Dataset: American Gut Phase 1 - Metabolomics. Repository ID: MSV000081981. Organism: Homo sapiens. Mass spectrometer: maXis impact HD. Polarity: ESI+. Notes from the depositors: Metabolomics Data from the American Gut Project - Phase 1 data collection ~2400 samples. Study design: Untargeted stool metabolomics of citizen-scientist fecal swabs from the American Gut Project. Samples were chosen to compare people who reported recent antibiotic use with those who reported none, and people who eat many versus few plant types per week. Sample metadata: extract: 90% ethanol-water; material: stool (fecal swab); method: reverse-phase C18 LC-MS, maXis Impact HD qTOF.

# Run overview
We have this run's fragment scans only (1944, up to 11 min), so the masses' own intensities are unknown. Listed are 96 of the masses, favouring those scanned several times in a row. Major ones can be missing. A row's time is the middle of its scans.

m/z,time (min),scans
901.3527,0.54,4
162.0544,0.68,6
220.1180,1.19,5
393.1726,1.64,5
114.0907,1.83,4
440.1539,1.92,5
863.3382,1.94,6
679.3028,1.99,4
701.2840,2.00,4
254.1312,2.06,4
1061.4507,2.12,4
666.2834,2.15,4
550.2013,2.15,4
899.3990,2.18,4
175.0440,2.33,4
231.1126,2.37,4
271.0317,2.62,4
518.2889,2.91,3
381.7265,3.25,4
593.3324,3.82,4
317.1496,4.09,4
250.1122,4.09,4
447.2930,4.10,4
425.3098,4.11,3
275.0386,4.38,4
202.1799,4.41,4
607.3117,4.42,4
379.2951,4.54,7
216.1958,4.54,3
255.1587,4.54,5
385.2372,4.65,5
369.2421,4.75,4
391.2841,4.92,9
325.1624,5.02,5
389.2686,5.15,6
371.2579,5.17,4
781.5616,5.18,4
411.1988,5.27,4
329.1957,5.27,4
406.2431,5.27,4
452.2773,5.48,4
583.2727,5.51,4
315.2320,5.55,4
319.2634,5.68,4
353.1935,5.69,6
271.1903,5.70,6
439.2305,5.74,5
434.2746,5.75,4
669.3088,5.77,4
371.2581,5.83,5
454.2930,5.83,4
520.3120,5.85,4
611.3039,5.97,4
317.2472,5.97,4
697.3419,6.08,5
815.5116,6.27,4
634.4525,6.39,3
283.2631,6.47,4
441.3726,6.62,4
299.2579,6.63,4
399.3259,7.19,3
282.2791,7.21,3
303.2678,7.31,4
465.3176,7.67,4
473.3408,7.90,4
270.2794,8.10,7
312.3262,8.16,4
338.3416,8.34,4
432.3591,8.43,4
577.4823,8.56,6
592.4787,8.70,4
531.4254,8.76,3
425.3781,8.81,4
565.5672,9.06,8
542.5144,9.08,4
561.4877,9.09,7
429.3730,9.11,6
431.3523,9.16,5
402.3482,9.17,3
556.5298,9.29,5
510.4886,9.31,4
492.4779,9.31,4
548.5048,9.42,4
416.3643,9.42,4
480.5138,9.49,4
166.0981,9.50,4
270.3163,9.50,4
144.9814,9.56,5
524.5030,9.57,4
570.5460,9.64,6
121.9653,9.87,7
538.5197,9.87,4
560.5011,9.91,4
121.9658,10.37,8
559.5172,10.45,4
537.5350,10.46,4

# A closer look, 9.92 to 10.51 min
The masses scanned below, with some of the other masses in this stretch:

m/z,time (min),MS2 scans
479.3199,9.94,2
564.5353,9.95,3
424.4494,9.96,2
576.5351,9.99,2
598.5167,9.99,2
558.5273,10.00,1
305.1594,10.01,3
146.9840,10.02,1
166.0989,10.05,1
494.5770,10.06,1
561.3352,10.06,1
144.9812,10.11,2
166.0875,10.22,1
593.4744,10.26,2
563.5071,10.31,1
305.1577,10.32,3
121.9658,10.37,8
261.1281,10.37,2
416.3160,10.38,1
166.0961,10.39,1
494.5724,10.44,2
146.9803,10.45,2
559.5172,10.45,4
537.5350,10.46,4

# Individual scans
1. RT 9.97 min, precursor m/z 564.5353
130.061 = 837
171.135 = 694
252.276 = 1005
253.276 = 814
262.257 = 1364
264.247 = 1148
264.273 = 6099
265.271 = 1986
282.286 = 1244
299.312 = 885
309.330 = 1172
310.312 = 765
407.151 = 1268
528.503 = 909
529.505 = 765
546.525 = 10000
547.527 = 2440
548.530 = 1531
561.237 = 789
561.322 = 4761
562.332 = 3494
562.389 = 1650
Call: Likely formula C36H69NO3 ([M+H]+, ion C36H70NO3+). Some main peaks are unassigned, so the spectrum may be mixed.

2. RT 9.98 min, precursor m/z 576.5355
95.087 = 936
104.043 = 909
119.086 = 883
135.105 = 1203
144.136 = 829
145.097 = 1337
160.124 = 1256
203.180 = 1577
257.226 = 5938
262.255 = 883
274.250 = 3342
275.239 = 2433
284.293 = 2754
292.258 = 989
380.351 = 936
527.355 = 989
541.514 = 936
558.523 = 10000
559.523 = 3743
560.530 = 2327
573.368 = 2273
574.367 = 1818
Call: Likely the lipid Cer 37:3;O2 (C37H69NO3, [M+H]+).
Peak assignments:
m/z 558.523 C37H68NO2+ (H2O lost)
m/z 380.351 C24H46NO2+
m/z 284.293 C18H38NO+
m/z 257.226 C19H29+
m/z 160.124 C12H16+•
m/z 119.086 C9H11+

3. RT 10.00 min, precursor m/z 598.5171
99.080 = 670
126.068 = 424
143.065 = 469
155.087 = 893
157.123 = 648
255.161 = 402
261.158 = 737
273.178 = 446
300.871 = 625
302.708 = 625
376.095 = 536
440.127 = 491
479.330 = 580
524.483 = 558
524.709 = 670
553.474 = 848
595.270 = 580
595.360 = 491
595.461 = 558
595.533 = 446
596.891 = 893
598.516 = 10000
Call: Elutes with scan 2, and together they fit one molecule, C37H69NO3, as [M+H]+ there and [M+Na]+ here. That would make the ion C37H69NNaO3+.

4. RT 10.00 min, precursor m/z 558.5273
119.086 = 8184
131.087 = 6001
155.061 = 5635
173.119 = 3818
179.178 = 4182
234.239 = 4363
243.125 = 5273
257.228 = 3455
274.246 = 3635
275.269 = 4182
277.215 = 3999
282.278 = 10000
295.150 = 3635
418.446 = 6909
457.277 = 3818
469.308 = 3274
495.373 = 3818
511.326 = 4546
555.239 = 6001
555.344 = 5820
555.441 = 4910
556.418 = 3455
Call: Tentative composition C37H68NO2+. Another ion of the same compound would help confirm this.

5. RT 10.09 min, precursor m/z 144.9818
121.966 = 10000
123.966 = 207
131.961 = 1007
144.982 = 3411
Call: Reads as inorganic or metal-containing ion.

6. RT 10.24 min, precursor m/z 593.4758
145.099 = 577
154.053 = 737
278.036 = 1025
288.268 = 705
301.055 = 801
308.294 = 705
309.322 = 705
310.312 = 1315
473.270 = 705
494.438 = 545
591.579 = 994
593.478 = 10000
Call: Tentative composition C36H65O6+. A better scan would help confirm this.

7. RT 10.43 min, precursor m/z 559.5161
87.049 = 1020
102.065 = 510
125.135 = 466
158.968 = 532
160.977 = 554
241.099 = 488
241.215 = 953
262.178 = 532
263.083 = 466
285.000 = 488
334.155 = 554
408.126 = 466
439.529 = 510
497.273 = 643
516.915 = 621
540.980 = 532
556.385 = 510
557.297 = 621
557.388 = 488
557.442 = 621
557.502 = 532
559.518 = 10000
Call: Tentative composition C34H68N2NaO2+. Another ion of the same compound would help confirm this.

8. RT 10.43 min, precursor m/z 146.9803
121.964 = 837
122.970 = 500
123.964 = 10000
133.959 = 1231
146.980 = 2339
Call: Reads as inorganic or metal-containing ion.

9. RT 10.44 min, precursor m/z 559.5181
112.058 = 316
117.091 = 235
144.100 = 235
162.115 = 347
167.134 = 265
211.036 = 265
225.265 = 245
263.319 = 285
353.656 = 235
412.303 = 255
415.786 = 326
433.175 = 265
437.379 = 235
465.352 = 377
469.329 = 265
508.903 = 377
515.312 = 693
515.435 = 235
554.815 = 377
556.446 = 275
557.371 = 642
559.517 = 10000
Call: The ion is C34H68N2NaO2+. Another ion of the same compound would help confirm this.

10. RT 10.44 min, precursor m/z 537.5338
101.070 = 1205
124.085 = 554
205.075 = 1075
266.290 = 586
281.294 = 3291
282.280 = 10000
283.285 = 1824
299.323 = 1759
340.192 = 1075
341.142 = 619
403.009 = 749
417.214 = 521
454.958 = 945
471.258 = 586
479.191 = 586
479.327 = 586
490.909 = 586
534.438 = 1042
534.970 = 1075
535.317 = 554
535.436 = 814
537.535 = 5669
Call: The ion is C34H69N2O2+. A better scan would help confirm this.

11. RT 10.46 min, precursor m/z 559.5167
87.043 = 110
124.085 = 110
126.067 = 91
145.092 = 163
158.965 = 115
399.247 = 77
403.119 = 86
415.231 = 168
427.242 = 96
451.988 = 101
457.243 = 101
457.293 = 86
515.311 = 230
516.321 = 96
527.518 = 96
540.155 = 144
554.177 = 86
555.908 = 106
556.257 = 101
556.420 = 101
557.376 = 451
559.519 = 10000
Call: Tentative composition C34H68N2NaO2+. Another ion of the same compound would help confirm this.

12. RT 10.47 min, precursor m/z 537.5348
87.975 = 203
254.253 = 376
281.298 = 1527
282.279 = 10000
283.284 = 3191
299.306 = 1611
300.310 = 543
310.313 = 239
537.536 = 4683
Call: Likely formula C34H68N2O2 ([M+H]+, ion C34H69N2O2+). A better scan would help confirm this.
Chance of each structure for C34H68N2O2 [M+H]+:
0.45 N-[2-(hexadecanoylamino)ethyl]hexadecanamide, CCCCCCCCCCCCCCCC(=O)NCCNC(=O)CCCCCCCCCCCCCCC
0.55 not listed
Peak assignments:
m/z 537.536 C34H69N2O2+ (precursor)
m/z 282.279 C18H36NO+

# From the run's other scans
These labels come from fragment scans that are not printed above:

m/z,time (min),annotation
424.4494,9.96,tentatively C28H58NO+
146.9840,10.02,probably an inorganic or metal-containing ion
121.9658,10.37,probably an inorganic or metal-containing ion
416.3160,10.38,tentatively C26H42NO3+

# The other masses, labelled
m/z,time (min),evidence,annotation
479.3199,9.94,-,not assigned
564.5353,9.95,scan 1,probably C36H69NO3 [M+H]+ (the spectrum may be mixed)
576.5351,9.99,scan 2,"likely Cer 37:3;O2, C37H69NO3 [M+H]+"
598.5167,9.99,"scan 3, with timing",probably [M+Na]+ of the molecule that gives 576.5351 (likely Cer 37:3;O2)
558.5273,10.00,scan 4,tentatively C37H68NO2+
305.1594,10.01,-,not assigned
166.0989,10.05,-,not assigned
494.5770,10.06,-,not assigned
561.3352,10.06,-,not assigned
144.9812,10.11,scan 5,probably an inorganic or metal-containing ion
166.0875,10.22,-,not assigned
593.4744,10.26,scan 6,tentatively C36H65O6+
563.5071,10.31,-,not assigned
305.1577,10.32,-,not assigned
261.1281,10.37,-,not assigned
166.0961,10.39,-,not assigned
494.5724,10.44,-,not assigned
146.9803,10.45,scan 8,probably an inorganic or metal-containing ion
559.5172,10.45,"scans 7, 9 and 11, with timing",probably [M+Na]+ of the molecule that gives 537.5350 (C34H68N2O2)
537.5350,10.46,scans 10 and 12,probably C34H68N2O2 [M+H]+

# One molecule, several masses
- At 9.99 min, 2 masses probably come from one molecule, likely Cer 37:3;O2 (C37H69NO3): 576.5351 [M+H]+ and 598.5167 [M+Na]+.
- At 10.46 min, 2 masses probably come from one molecule, C34H68N2O2: 537.5350 [M+H]+ and 559.5172 [M+Na]+.